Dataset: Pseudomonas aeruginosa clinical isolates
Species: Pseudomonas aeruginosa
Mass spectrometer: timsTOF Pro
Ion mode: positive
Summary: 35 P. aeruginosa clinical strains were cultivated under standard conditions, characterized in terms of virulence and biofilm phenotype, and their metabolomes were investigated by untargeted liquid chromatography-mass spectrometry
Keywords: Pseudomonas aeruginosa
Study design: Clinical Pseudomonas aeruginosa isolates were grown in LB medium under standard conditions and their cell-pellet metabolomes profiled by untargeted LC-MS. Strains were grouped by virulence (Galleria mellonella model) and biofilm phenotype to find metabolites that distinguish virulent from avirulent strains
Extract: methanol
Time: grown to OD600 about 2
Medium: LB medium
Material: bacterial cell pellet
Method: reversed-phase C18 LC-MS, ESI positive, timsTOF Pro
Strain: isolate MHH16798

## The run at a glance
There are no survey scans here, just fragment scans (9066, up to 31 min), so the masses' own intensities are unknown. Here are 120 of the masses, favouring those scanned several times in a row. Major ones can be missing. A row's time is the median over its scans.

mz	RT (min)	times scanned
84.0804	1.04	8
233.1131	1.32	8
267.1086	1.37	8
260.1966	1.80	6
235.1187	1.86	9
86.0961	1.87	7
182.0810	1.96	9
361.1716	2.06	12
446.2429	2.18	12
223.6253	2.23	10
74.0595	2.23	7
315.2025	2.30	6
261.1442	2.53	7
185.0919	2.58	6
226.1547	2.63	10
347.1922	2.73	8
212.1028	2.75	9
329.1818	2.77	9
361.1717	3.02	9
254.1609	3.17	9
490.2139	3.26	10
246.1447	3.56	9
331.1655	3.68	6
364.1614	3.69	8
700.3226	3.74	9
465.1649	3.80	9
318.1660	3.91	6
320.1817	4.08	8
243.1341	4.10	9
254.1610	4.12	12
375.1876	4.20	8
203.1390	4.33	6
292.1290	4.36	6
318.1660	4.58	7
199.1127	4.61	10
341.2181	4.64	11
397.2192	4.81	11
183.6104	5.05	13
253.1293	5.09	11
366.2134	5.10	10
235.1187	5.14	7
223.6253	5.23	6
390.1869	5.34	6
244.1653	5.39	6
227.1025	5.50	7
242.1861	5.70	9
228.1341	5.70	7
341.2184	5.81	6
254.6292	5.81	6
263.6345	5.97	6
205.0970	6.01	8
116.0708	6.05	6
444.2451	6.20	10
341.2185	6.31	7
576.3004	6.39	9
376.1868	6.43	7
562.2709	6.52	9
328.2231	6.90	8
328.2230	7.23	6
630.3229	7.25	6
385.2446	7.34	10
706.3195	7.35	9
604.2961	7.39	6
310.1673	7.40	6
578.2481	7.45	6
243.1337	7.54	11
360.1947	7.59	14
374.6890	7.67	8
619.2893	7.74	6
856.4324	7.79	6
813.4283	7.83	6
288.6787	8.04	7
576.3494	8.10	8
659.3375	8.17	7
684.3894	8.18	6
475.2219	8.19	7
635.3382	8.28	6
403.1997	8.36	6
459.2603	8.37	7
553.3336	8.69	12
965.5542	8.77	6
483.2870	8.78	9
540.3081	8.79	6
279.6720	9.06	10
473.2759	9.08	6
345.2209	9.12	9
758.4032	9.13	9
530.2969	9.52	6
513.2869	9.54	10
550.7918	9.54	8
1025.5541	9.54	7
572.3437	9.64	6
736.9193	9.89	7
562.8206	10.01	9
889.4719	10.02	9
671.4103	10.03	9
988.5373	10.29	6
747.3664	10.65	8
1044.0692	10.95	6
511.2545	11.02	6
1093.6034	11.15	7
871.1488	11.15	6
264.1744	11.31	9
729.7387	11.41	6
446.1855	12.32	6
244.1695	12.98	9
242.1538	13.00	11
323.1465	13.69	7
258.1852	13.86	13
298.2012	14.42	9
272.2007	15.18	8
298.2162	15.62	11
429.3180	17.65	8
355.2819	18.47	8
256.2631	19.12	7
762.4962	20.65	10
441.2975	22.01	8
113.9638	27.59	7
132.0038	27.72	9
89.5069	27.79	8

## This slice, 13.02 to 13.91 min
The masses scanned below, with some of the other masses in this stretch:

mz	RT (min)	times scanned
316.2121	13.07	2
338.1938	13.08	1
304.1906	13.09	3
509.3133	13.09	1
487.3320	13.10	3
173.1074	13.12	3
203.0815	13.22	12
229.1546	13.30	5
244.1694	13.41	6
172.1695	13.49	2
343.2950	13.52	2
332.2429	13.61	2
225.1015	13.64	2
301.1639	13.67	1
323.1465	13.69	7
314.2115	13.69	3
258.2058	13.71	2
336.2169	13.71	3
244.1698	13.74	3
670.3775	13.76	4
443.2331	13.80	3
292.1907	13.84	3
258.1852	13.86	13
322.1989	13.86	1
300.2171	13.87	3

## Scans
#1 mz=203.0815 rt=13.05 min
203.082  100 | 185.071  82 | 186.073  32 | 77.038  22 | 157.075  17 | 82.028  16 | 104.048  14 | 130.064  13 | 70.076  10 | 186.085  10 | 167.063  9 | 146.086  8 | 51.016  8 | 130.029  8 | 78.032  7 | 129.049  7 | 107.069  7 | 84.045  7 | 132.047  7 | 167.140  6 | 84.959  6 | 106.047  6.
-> Mass differences fit H2O to 185.071. Tentatively Vasicinone, O=c1c2ccccc2nc2n1CCC2O (C11H10N2O2, [M+H]+).

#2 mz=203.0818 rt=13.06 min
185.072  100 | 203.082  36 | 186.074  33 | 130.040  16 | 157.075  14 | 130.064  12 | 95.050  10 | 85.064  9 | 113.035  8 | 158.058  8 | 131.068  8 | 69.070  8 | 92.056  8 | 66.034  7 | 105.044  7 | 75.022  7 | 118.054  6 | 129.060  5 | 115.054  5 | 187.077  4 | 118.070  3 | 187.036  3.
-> Mass differences fit H2O to 185.072. Peaks explained: 185.072 C11H9N2O+, 130.064 C9H8N+, 113.035 C4H5N2O2+, 66.034 C4H4N+. Tentatively Vasicinone, O=c1c2ccccc2nc2n1CCC2O or a related isomer (C11H10N2O2, [M+H]+). Confidence 0.60.
Possible structures for C11H10N2O2 [M+H]+ (probability): Vasicinone, O=c1c2ccccc2nc2n1CCC2O (0.39); none of these (0.61)

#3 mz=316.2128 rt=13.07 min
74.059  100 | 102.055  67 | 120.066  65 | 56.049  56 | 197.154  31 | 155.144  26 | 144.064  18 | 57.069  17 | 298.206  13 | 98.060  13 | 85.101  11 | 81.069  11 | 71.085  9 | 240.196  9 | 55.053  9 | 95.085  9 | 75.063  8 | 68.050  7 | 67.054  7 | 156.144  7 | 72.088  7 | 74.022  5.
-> Assigned ions: 102.055 C4H8NO2+, 74.059 C3H8NO+. Level 2: C16H29NO5 | [M+H]+ | CCCCCCCCCC(=O)CC(=O)NC(CCO)C(=O)O

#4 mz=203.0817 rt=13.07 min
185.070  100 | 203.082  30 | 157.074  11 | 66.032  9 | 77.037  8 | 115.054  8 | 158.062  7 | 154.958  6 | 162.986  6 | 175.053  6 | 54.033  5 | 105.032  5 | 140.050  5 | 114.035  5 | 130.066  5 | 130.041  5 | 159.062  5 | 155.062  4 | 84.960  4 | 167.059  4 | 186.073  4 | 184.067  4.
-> Mass differences fit H2O to 185.070. Tentatively Vasicinone, O=c1c2ccccc2nc2n1CCC2O (C11H10N2O2, [M+H]+). A better scan would help confirm this. Confidence 0.54.
Possible structures for C11H10N2O2 [M+H]+ (probability): Vasicinone, O=c1c2ccccc2nc2n1CCC2O (0.54); none of these (0.46)

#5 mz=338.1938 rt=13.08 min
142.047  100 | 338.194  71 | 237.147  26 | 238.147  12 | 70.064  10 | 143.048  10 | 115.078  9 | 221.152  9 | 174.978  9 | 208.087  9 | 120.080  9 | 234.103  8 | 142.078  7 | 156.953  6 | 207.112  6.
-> Comes out with scan 3, and together they fit one molecule, C16H29NO5, as [M+H]+ there and [M+Na]+ here. The ion is then C16H29NNaO5+.

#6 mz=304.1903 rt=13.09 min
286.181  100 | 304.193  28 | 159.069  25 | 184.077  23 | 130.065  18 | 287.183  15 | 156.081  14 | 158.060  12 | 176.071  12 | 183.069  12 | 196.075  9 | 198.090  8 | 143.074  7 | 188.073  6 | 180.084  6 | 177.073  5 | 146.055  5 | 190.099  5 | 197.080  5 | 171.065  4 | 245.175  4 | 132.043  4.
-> Composition C18H26NO3+; not identified further. Confidence 0.96.

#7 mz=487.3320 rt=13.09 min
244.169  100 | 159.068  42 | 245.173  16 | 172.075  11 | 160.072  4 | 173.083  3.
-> Composition C32H43N2O2+; not identified further. Confidence 0.99. Class: Quinolines and derivatives.

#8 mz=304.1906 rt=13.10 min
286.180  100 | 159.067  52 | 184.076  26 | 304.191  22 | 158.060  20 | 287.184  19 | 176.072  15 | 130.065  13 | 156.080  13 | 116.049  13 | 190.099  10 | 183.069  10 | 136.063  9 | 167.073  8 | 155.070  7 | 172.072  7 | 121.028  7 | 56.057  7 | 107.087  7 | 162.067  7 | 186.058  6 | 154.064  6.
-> Composition C18H26NO3+; not identified further. Confidence 0.94.

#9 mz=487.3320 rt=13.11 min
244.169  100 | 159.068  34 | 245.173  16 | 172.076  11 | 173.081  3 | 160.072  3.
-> Composition C32H43N2O2+; not identified further. Confidence 0.99. Class: Quinolines and derivatives.

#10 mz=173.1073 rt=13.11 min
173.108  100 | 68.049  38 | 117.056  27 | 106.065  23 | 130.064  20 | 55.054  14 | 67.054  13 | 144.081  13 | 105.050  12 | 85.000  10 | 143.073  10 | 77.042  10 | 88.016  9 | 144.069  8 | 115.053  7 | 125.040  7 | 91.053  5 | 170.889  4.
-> Tentative composition C11H13N2+. Confidence 0.87.

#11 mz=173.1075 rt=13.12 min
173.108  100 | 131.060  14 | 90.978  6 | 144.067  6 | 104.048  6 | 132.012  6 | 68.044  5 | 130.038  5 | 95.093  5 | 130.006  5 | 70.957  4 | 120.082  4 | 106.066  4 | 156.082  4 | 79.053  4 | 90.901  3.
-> Mass differences fit NH3 to 156.082, C3H6 to 131.060. Tentative composition C11H13N2+. A better scan would help confirm this.

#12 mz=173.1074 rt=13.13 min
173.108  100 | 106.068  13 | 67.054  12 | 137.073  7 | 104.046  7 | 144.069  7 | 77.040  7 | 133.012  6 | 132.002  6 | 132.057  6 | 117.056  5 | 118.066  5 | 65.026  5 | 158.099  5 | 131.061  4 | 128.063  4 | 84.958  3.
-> Mass differences fit C3H6 to 131.061. Fragments: 77.040 C6H5+, 67.054 C5H7+. Tentative composition C11H13N2+.

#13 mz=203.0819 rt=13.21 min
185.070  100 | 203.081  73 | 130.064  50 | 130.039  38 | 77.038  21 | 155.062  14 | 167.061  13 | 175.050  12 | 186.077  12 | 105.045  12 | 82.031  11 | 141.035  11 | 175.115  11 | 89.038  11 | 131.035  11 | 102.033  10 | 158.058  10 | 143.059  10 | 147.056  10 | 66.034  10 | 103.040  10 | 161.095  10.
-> Mass differences fit C2H4 to 175.050, 2 H2O to 167.061. Fragments: 185.070 C11H9N2O+, 175.050 C9H7N2O2+, 167.061 C11H7N2+, 77.038 C6H5+. Tentatively Vasicinone, O=c1c2ccccc2nc2n1CCC2O (C11H10N2O2, [M+H]+). Confidence 0.58. Class: Diazanaphthalenes.
Possible structures for C11H10N2O2 [M+H]+ (probability): Vasicinone, O=c1c2ccccc2nc2n1CCC2O (0.58); none of these (0.42)

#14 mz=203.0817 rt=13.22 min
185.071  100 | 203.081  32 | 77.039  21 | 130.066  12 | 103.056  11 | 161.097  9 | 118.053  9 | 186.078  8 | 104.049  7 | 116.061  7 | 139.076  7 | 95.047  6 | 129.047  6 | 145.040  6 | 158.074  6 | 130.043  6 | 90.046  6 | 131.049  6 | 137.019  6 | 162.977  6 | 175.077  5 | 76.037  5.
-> Mass differences fit H2O to 185.071. Fragments: 185.071 C11H9N2O+, 77.039 C6H5+. Likely formula C11H10N2O2 ([M+H]+, ion C11H11N2O2+). Confidence 0.90.
Possible structures for C11H10N2O2 [M+H]+ (probability): Vasicinone, O=c1c2ccccc2nc2n1CCC2O (0.35); none of these (0.65)

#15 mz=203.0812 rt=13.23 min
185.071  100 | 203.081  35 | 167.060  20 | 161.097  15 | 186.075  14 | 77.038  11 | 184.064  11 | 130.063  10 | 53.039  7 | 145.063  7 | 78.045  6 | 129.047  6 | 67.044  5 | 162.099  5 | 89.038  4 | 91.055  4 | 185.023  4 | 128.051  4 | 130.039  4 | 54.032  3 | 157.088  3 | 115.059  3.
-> Mass differences fit H2O to 185.071, 2 H2O to 167.060. Tentatively Vasicinone, O=c1c2ccccc2nc2n1CCC2O (C11H10N2O2, [M+H]+). A better scan would help confirm this. Confidence 0.61.
Possible structures for C11H10N2O2 [M+H]+ (probability): Vasicinone, O=c1c2ccccc2nc2n1CCC2O (0.61); none of these (0.39)

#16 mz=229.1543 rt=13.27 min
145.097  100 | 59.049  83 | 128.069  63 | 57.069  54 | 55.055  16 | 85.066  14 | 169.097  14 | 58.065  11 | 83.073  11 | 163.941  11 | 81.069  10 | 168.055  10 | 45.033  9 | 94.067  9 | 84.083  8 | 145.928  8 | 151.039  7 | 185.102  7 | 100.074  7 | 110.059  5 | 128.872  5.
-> Likely formula C11H20N2O3 ([M+H]+, ion C11H21N2O3+). A better scan would help confirm this. Confidence 0.77.

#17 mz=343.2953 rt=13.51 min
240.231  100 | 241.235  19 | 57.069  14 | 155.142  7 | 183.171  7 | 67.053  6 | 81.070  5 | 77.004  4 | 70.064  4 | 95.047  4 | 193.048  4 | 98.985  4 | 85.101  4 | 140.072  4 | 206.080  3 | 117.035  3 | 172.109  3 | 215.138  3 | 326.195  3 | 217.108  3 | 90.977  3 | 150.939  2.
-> Composition C19H39N2O3+; not identified further. Confidence 1.00. Class: Carboxylic acids and derivatives.

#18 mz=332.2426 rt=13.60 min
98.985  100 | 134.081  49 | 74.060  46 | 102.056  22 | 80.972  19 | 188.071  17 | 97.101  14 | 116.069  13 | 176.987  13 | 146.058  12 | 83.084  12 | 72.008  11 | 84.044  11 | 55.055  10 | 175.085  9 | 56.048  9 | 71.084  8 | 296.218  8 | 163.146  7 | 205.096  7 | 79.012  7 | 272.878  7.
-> Assigned product ions: 134.081 C5H12NO3+, 102.056 C4H8NO2+, 97.101 C7H13+, 74.060 C3H8NO+. Likely formula C17H33NO5 ([M+H]+, ion C17H34NO5+).

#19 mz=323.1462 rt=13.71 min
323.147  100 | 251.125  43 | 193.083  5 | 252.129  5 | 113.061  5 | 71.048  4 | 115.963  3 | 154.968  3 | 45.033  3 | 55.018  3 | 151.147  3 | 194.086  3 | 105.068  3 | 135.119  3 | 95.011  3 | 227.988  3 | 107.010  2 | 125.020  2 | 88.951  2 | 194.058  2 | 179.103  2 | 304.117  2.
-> Composition C15H24NaO6+; not identified further. Confidence 0.91.
Possible structures for C15H24O6 [M+Na]+ (probability): 2-[2-(2-prop-2-enoyloxypropoxy)propoxy]propyl prop-2-enoate, C=CC(=O)OCC(C)OCC(C)OCC(C)OC(=O)C=C (0.24); C=CC(=O)OC(C)COCC(C)OCC(C)OC(=O)C=C (0.06); none of these (0.70)

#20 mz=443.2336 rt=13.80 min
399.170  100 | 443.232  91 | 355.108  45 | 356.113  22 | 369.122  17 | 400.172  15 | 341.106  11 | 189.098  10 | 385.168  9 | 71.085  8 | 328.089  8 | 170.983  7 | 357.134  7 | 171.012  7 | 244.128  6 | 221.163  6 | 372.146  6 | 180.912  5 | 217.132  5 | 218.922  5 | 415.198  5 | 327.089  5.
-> Assigned product ions: 399.170 C25H23N2O3+, 71.085 C5H11+. Composition C28H31N2O3+; not identified further. Confidence 1.00. Class: Benzopyrans.

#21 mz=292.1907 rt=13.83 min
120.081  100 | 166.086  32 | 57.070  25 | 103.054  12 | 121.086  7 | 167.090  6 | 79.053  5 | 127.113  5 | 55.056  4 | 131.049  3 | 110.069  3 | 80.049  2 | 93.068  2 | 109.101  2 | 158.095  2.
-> [M+H]+ of Phe-C8:0 (C17H25NO3); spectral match. CCCCCCCC(=O)NC(Cc1ccccc1)C(=O)O

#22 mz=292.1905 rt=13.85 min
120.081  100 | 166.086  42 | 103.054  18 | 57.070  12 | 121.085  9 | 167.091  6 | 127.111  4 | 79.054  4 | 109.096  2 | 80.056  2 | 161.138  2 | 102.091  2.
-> [M+H]+, C17H25NO3, CCCCCCCC(=O)NC(Cc1ccccc1)C(=O)O, Phe-C8:0 [level 2]

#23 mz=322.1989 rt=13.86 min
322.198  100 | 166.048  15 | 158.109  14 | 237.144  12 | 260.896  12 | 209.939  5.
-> A weak lead: FA 12:0;O amide of homoserine lactone, C16H29NO4, [M+Na]+. This ion alone may not settle the call. Confidence 0.77.

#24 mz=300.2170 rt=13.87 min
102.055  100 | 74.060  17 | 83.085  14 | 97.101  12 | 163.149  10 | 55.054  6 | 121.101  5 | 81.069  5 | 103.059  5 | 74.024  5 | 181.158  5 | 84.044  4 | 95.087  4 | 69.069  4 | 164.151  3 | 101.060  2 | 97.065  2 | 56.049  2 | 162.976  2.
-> Elutes with scan 23, and together they fit one molecule, C16H29NO4, as [M+Na]+ there and [M+H]+ here. The ion is then C16H30NO4+.
Possible structures for C16H29NO4 [M+H]+ (probability): 3-hydroxy-C12 homoserine lactone, CCCCCCCCCC(O)CC(=O)NC1CCOC1=O (0.20); CCCCCC(O)CCCCCC(=O)NC1CCOC1=O (in silico) (0.06); none of these (0.74)

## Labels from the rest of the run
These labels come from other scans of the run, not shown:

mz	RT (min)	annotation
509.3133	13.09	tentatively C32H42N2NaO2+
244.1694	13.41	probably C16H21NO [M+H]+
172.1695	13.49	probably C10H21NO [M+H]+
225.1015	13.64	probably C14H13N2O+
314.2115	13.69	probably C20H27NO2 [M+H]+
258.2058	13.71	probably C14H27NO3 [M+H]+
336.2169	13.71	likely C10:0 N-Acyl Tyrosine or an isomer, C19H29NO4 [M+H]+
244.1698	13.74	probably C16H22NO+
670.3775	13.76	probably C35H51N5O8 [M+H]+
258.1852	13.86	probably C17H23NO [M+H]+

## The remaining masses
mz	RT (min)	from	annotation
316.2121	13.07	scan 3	putatively CCCCCCCCCC(=O)CC(=O)NC(CCO)C(=O)O, C16H29NO5 [M+H]+
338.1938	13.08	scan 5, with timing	probably [M+Na]+ of the molecule that gives 316.2121 (putatively CCCCCCCCCC(=O)CC(=O)NC(CCO)C(=O)O)
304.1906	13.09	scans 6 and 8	C18H26NO3+
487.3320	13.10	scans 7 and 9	C32H43N2O2+
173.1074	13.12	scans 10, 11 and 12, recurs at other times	tentatively C11H13N2+ (perhaps background, or a peak's tail)
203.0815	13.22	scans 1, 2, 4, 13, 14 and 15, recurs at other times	tentatively Vasicinone, C11H10N2O2 [M+H]+ (perhaps background, or a peak's tail)
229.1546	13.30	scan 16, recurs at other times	probably C11H20N2O3 [M+H]+ (perhaps background, or a peak's tail)
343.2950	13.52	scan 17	C19H39N2O3+
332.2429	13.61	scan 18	probably C17H33NO5 [M+H]+
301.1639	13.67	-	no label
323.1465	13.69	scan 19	C15H24NaO6+
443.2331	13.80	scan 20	C28H31N2O3+
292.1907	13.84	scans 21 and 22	putatively Phe-C8:0, C17H25NO3 [M+H]+
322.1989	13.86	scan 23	tentatively FA 12:0;O amide of homoserine lactone, C16H29NO4 [M+Na]+
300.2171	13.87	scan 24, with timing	probably [M+H]+ of the molecule that gives 322.1989 (tentatively FA 12:0;O amide of homoserine lactone)

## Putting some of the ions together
- At 13.07 min, 2 masses probably come from one molecule, putatively CCCCCCCCCC(=O)CC(=O)NC(CCO)C(=O)O (C16H29NO5): 316.2121 [M+H]+ and 338.1938 [M+Na]+.
- At 13.86 min, 2 masses probably come from one molecule, tentatively FA 12:0;O amide of homoserine lactone (C16H29NO4): 322.1989 [M+Na]+ and 300.2171 [M+H]+.